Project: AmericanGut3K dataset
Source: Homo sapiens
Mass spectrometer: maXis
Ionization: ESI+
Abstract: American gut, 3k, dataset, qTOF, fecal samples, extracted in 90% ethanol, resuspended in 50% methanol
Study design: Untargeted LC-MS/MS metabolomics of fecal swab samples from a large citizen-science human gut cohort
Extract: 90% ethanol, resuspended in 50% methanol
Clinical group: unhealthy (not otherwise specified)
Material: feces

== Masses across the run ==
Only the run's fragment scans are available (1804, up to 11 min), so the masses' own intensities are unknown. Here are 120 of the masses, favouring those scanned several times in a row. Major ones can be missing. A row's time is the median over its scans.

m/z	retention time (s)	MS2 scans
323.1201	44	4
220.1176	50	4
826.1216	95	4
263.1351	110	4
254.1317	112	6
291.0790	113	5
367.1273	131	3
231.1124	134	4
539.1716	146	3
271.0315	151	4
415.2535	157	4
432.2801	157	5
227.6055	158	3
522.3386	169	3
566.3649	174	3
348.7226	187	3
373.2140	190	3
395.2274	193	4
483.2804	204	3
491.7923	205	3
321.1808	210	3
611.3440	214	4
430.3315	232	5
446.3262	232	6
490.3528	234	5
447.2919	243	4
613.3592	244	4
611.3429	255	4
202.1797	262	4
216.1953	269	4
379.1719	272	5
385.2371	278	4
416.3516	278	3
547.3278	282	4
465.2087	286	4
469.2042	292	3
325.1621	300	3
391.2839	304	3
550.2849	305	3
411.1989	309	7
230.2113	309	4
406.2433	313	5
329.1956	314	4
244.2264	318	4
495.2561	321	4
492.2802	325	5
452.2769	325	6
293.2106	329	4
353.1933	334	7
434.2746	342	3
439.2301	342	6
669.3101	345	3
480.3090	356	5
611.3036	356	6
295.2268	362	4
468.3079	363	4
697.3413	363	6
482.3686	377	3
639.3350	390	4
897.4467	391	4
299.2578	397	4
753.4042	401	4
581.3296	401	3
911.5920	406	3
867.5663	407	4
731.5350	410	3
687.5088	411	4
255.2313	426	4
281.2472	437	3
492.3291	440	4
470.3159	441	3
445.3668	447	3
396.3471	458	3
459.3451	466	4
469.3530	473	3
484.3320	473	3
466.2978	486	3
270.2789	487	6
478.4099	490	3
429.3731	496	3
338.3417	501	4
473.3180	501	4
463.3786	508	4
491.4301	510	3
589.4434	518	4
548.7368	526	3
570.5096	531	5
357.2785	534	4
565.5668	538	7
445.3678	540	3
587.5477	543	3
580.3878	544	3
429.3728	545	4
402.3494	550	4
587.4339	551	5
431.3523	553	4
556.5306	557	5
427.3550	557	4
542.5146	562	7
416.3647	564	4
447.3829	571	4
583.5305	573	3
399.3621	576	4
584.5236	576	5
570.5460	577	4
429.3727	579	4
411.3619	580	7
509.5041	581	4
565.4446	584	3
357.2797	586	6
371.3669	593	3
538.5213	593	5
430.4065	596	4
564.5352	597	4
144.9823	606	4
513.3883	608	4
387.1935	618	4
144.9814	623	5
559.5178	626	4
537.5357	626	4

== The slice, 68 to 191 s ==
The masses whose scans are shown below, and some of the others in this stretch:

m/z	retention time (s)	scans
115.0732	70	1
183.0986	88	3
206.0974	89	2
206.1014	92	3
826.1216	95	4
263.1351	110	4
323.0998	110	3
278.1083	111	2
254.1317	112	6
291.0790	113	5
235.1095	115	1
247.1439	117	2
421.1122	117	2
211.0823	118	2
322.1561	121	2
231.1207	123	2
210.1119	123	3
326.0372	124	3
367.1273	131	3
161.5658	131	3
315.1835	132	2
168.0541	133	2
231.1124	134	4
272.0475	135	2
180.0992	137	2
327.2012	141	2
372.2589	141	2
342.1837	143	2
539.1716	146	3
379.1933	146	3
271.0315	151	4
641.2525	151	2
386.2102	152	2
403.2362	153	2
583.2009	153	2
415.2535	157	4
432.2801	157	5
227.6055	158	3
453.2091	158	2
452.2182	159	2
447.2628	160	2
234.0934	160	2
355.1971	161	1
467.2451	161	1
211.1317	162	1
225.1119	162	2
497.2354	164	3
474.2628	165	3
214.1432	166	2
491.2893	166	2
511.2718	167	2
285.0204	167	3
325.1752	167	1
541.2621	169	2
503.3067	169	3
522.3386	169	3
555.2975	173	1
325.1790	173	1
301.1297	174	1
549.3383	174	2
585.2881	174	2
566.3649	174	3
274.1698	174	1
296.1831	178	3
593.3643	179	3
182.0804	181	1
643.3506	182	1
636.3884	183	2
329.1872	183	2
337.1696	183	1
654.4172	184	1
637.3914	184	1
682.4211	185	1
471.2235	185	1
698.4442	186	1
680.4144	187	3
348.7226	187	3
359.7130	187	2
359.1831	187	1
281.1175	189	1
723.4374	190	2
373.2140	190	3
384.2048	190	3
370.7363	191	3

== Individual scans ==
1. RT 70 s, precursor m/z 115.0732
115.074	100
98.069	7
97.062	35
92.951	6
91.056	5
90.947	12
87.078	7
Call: Losses from the precursor: H2O to 97.062, CO to 87.078. No formula scored well. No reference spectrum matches.

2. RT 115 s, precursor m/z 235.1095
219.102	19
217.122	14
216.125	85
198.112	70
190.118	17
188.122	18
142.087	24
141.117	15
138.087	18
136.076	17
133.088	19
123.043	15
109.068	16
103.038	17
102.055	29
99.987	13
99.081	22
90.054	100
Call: By mass alone: 103.038 C4H7O3+, 102.055 C4H8NO2+, 90.054 C3H8NO2+. No formula scored well. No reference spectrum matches.

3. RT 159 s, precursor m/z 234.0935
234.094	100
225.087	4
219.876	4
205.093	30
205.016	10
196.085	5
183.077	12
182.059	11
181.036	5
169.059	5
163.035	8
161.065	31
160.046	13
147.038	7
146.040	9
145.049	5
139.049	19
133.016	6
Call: By mass alone: 139.049 C6H7N2O2+. No formula scored well. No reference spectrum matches.

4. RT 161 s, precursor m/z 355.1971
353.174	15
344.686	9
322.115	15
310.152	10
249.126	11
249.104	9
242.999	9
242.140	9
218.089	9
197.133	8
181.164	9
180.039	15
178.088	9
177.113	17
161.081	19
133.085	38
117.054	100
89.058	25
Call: Best ion formula, uncertain: C15H31O9+. A better scan would help confirm this. Estimated probability 0.72.
Chance of each structure for C15H30O9 [M+H]+: O=C(O)CCOCCOCCOCCOCCOCCOCCO (32%); COC(=O)COCCOCCOCCOCCOCCOCCO (6%); not listed (62%)
Peaks: 117.054: C5H9O3+; 133.085: C6H13O3+; 161.081: C7H13O4+

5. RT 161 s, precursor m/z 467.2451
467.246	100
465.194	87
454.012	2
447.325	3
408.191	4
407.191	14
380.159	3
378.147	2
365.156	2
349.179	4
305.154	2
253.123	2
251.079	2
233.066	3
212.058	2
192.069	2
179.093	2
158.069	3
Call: Best ion formula, uncertain: C19H40NaO11+. This ion alone may not settle the call.

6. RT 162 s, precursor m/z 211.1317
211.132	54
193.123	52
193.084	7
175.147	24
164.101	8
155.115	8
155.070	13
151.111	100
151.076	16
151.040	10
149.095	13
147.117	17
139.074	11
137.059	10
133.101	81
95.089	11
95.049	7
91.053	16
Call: Tentatively Jasmonic acid, CCC=CCC1C(=O)CCC1CC(=O)O (C12H18O3, [M+H]+). A better scan would help confirm this. Estimated probability 0.61.
Chance of each structure for C12H18O3 [M+H]+: Jasmonic acid, CCC=CCC1C(=O)CCC1CC(=O)O (61%); not listed (39%)
Peaks: 91.053: C7H7+; 95.049: C6H7O+; 133.101: C10H13+ (C2H6O3 lost); 137.059: C8H9O2+ (C4H10O lost); 139.074: C8H11O2+ (C4H8O lost); 147.117: C11H15+ (CH2O2 + H2O lost); 149.095: C10H13O+ (C2H6O2 lost); 151.076: C9H11O2+ (C3H8O lost); 151.111: C10H15O+ (C2H4O2 lost); 155.070: C8H11O3+ (C4H8 lost); 211.132: precursor

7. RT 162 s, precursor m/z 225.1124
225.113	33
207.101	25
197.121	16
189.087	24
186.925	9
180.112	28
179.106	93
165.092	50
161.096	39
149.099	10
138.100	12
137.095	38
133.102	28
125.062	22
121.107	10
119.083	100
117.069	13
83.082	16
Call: The ion is C12H17O4+. A better scan would help confirm this.

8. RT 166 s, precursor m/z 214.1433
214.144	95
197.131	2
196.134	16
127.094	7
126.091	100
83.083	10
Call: C11H20NO3+; most likely C11H19NO3 as [M+H]+. No structure assigned. A better scan would help confirm this. Estimated probability 0.91.
Peaks: 126.091: C7H12NO+ (C4H8O2 lost); 214.144: precursor

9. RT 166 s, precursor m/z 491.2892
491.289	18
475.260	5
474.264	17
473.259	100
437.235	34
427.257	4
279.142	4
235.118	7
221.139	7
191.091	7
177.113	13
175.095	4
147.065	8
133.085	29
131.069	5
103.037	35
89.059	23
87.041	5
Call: By mass alone: 147.065 C6H11O4+, 131.069 C6H11O3+, 89.059 C4H9O2+. Commonly read as 89.059 (polyethylene glycol unit), though other structures fit. No formula scored well. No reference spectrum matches.

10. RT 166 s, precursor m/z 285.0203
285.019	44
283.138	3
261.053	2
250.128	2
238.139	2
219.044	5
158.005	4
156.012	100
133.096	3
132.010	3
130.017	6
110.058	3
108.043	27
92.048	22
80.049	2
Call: [M+H]+ of C10H9ClN4O2S, probably Sulfachloropyridazine, Nc1ccc(S(=O)(=O)Nc2ccc(Cl)nn2)cc1. Estimated probability 0.88. Likely class: Benzene and substituted derivatives.
Chance of each structure for C10H9ClN4O2S [M+H]+: Sulfachloropyridazine, Nc1ccc(S(=O)(=O)Nc2ccc(Cl)nn2)cc1 (88%); Sulfaclozine, Nc1ccc(S(=O)(=O)Nc2cncc(Cl)n2)cc1 (4%); not listed (8%)
Peaks: 108.043: C6H6NO+; 156.012: C6H6NO2S+ from *S(=O)(=O)c1ccc(N)cc1; 285.019: precursor

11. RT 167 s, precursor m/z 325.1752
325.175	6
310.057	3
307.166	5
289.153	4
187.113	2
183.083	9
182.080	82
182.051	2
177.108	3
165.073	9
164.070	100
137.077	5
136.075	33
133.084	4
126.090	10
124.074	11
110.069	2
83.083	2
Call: The ion is C16H25N2O5+. A better scan would help confirm this. Estimated probability 0.94.
Peaks: 124.074: C7H10NO+; 126.090: C7H12NO+; 136.075: C8H10NO+; 164.070: C9H10NO2+; 182.080: C9H12NO3+; 289.153: C16H21N2O3+ (2 H2O lost); 325.175: precursor

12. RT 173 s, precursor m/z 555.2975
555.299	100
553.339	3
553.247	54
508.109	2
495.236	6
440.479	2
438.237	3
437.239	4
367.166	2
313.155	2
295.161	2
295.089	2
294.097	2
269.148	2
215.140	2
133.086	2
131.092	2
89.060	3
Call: Best ion formula, uncertain: C23H48NaO13+. This ion alone may not settle the call.

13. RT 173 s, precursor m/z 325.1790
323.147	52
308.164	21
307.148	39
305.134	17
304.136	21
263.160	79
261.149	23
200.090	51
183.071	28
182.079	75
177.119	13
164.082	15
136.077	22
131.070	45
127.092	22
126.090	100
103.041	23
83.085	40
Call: By mass alone: 131.070 C6H11O3+, 83.085 C6H11+. No formula scored well. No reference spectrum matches.

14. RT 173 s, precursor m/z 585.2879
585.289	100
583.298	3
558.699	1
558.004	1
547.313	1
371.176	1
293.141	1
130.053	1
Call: Best ion formula, uncertain: C24H50KO13+. A better scan would help confirm this.

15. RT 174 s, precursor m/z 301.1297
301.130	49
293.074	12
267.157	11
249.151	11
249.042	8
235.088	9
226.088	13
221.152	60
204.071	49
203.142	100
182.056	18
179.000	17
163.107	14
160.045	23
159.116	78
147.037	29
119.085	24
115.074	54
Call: By mass alone: 163.107 C6H15N2O3+, 159.116 C12H15+, 119.085 C9H11+. No formula scored well. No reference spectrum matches.

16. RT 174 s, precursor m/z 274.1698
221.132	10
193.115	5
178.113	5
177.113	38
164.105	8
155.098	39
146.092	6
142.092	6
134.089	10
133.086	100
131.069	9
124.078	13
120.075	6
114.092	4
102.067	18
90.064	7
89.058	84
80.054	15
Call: No formula scored well. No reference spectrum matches.

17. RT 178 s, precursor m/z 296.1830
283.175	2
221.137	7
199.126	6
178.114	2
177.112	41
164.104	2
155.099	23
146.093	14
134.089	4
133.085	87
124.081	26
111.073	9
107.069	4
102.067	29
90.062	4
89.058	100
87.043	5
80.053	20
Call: By mass alone: 133.085 C6H13O3+, 87.043 C4H7O2+. Commonly read as 133.085 (polyethylene glycol unit), though other structures fit. No formula scored well. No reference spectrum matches.

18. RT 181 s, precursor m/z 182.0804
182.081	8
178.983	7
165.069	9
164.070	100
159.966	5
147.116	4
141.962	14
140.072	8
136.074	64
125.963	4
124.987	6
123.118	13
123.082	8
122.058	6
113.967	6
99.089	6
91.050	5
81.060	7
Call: C9H12NO3+; most likely C9H11NO3 as [M+H]+. No structure assigned. A better scan would help confirm this. Estimated probability 0.81.
Peaks: 136.074: C8H10NO+ (CH2O2 lost); 164.070: C9H10NO2+ (H2O lost); 182.081: precursor

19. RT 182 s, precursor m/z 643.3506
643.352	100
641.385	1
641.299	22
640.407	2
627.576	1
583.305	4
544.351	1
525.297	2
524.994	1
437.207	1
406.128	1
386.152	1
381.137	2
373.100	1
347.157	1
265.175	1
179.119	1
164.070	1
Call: Best ion formula, uncertain: C27H56NaO15+. This ion alone may not settle the call.

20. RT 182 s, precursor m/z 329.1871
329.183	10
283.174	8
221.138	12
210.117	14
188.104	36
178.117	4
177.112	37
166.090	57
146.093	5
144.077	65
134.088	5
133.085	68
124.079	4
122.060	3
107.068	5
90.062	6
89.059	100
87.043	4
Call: Best ion formula, uncertain: C19H25N2O3+. A better scan would help confirm this. Estimated probability 0.78.

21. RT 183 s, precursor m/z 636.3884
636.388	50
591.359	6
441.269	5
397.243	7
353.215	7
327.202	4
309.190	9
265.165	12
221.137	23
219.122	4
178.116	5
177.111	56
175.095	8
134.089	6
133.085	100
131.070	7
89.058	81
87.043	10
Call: By mass alone: 133.085 C6H13O3+, 131.070 C6H11O3+. Commonly read as 133.085 (polyethylene glycol unit), though other structures fit. No formula scored well. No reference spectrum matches.

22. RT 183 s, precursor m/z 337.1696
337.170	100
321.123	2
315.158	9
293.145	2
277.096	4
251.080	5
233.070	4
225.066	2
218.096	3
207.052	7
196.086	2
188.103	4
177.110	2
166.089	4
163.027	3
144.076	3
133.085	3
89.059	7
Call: By mass alone: 144.076 C5H10N3O2+, 89.059 C4H9O2+. Commonly read as 89.059 (polyethylene glycol unit), though other structures fit. No formula scored well. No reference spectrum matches.

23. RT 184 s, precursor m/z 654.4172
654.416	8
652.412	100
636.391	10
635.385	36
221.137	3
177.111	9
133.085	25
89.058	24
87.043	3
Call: [M+NH4]+ of C28H58O15, probably HO-PEG14-OH, OCCOCCOCCOCCOCCOCCOCCOCCOCCOCCOCCOCCOCCOCCO. The selected precursor is its M+2 isotope peak. Estimated probability 0.70.

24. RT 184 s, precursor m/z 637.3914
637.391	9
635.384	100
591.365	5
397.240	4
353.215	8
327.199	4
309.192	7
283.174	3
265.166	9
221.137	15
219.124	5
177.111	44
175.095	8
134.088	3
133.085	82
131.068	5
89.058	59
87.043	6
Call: Best ion formula, uncertain: C33H58NaO10+. The call may need more than this one scan. Estimated probability 0.64.
Peaks: 87.043: C4H7O2+; 89.058: C4H9O2+; 133.085: C6H13O3+; 175.095: C8H15O4+; 177.111: C8H17O4+; 221.137: C10H21O5+; 353.215: C16H33O8+

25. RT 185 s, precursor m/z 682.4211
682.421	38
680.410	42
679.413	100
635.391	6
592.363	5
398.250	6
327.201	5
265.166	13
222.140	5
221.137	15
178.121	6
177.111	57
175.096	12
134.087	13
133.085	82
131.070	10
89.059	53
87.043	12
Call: C29H64NO16+; most likely C29H60O16 as [M+NH4]+. No structure assigned. Estimated probability 0.84. Likely class: Organooxygen compounds.
Peaks: 87.043: C4H7O2+; 89.059: C4H9O2+; 131.070: C6H11O3+; 133.085: C6H13O3+; 175.096: C8H15O4+; 177.111: C8H17O4+; 178.121: C11H16NO+; 221.137: C10H21O5+; 265.166: C15H23NO3+•; 327.201: C14H31O8+; 682.421: precursor

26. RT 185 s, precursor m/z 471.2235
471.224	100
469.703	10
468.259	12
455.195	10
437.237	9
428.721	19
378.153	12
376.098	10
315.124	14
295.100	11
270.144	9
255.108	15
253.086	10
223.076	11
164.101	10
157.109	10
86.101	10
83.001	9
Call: Best ion formula, uncertain: C24H31N4O6+. A better scan would help confirm this.

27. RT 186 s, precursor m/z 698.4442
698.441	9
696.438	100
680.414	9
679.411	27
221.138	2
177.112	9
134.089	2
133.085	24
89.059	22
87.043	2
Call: Tentatively HO-PEG15-OH, OCCOCCOCCOCCOCCOCCOCCOCCOCCOCCOCCOCCOCCOCCOCCO (C30H62O16, [M+NH4]+). The selected precursor is its M+2 isotope peak. Estimated probability 0.65.

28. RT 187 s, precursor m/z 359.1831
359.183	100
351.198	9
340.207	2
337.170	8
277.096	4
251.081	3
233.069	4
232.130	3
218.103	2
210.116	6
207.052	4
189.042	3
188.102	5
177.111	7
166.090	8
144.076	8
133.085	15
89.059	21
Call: By mass alone: 144.076 C5H10N3O2+, 133.085 C6H13O3+. Commonly read as 133.085 (polyethylene glycol unit), though other structures fit. No formula scored well. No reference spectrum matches.

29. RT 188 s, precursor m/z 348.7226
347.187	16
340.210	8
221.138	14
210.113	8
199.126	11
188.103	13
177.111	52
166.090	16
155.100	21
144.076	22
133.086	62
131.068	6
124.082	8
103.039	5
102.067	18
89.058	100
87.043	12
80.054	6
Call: By mass alone: 144.076 C5H10N3O2+, 133.086 C6H13O3+, 103.039 C4H7O3+. Commonly read as 133.086 (polyethylene glycol unit), though other structures fit. No formula scored well. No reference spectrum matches.

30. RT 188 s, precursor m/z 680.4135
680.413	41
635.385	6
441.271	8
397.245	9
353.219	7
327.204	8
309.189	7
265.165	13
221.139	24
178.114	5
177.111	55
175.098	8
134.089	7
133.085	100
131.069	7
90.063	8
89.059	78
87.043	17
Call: Tentatively HO-PEG15-OH, OCCOCCOCCOCCOCCOCCOCCOCCOCCOCCOCCOCCOCCOCCOCCO (C30H62O16, [M+H]+). The selected precursor is its M+1 isotope peak. Estimated probability 0.56.

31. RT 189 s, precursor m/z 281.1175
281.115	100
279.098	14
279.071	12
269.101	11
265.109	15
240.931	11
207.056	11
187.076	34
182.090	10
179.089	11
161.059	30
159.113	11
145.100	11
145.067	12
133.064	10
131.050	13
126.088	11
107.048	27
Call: Best ion formula, uncertain: C18H17O3+.

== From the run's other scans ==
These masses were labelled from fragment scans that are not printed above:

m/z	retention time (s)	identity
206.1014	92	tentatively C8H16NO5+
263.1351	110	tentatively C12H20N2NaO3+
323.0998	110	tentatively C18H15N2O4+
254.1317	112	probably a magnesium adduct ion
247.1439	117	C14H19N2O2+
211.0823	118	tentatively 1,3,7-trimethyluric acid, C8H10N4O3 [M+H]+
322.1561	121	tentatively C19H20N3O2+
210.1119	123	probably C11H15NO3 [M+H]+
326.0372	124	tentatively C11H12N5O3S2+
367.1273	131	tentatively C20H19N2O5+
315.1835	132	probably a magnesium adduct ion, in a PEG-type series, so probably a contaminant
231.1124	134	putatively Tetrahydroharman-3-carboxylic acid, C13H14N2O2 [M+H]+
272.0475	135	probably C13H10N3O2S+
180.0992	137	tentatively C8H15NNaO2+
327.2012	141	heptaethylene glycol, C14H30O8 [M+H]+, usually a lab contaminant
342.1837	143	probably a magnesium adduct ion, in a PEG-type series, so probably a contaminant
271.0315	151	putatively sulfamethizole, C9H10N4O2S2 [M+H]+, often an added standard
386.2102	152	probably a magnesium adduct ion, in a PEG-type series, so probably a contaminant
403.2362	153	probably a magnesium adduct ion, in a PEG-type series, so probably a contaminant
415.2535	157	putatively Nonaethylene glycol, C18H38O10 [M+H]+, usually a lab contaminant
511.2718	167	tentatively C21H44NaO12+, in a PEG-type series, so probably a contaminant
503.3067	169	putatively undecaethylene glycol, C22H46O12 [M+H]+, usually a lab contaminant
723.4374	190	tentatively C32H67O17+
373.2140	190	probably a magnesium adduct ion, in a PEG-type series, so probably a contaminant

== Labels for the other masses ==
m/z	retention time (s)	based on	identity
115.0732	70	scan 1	unknown
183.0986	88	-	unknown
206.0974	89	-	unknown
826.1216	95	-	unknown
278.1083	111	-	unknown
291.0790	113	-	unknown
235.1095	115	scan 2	unknown
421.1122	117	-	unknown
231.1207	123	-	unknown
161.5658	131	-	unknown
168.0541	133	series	probably a PEG-type polymer or detergent, in a series with steps of C2H4O
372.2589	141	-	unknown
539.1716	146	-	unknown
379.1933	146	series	probably a PEG-type polymer or detergent, in a series with steps of C2H4O
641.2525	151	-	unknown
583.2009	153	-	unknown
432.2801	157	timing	probably [M+NH4]+ of the molecule that gives 415.2535 (putatively Nonaethylene glycol), usually a lab contaminant
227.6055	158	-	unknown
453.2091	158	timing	probably [M+K]+ of the molecule that gives 415.2535 (putatively Nonaethylene glycol), usually a lab contaminant
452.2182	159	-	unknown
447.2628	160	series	probably a PEG-type polymer or detergent, in a series with steps of C2H4O
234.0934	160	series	probably a PEG-type polymer or detergent, in a series with steps of C2H4O
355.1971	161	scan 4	tentatively C15H31O9+
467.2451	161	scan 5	tentatively C19H40NaO11+, in a PEG-type series, so probably a contaminant
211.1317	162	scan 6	tentatively Jasmonic acid, C12H18O3 [M+H]+
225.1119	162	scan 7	probably C12H17O4+
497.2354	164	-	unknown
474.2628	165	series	probably a PEG-type polymer or detergent, in a series with steps of C2H4O
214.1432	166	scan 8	probably C11H19NO3 [M+H]+
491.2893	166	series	probably a PEG-type polymer or detergent, in a series with steps of C2H4O
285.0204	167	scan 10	likely Sulfachloropyridazine, C10H9ClN4O2S [M+H]+, often an added standard
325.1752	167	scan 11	probably C16H25N2O5+
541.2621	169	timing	probably [M+K]+ of the molecule that gives 503.3067 (putatively undecaethylene glycol), usually a lab contaminant
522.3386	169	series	probably a PEG-type polymer or detergent, in a series with steps of C2H4O
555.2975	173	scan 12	tentatively C23H48NaO13+, in a PEG-type series, so probably a contaminant
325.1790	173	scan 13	unknown
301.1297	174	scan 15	unknown
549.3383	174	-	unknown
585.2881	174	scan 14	tentatively C24H50KO13+
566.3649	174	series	probably a PEG-type polymer or detergent, in a series with steps of C2H4O
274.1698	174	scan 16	unknown
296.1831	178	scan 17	unknown
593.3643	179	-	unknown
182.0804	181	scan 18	probably C9H11NO3 [M+H]+
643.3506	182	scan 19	tentatively C27H56NaO15+
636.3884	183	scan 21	unknown
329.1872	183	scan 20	tentatively C19H25N2O3+
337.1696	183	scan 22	unknown
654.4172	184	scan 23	perhaps an isotope peak of C28H62NO15+, in a PEG-type series, so probably a contaminant
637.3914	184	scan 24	tentatively C33H58NaO10+
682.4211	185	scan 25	probably C29H60O16 [M+NH4]+
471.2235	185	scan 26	tentatively C24H31N4O6+
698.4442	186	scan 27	perhaps an isotope peak of C30H66NO16+, in a PEG-type series, so probably a contaminant
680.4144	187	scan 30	perhaps an isotope peak of C30H63O16+
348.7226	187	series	probably a PEG-type polymer or detergent, in a series with steps of C2H4O
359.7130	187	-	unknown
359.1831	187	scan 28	unknown
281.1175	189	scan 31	tentatively C18H17O3+
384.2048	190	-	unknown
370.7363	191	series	probably a PEG-type polymer or detergent, in a series with steps of C2H4O

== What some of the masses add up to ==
- At 157 s, 3 masses probably come from one molecule, putatively Nonaethylene glycol (C18H38O10), usually a lab contaminant: 415.2535 [M+H]+, 432.2801 [M+NH4]+ and 453.2091 [M+K]+.
- At 169 s, 2 masses probably come from one molecule, putatively undecaethylene glycol (C22H46O12), usually a lab contaminant: 503.3067 [M+H]+ and 541.2621 [M+K]+.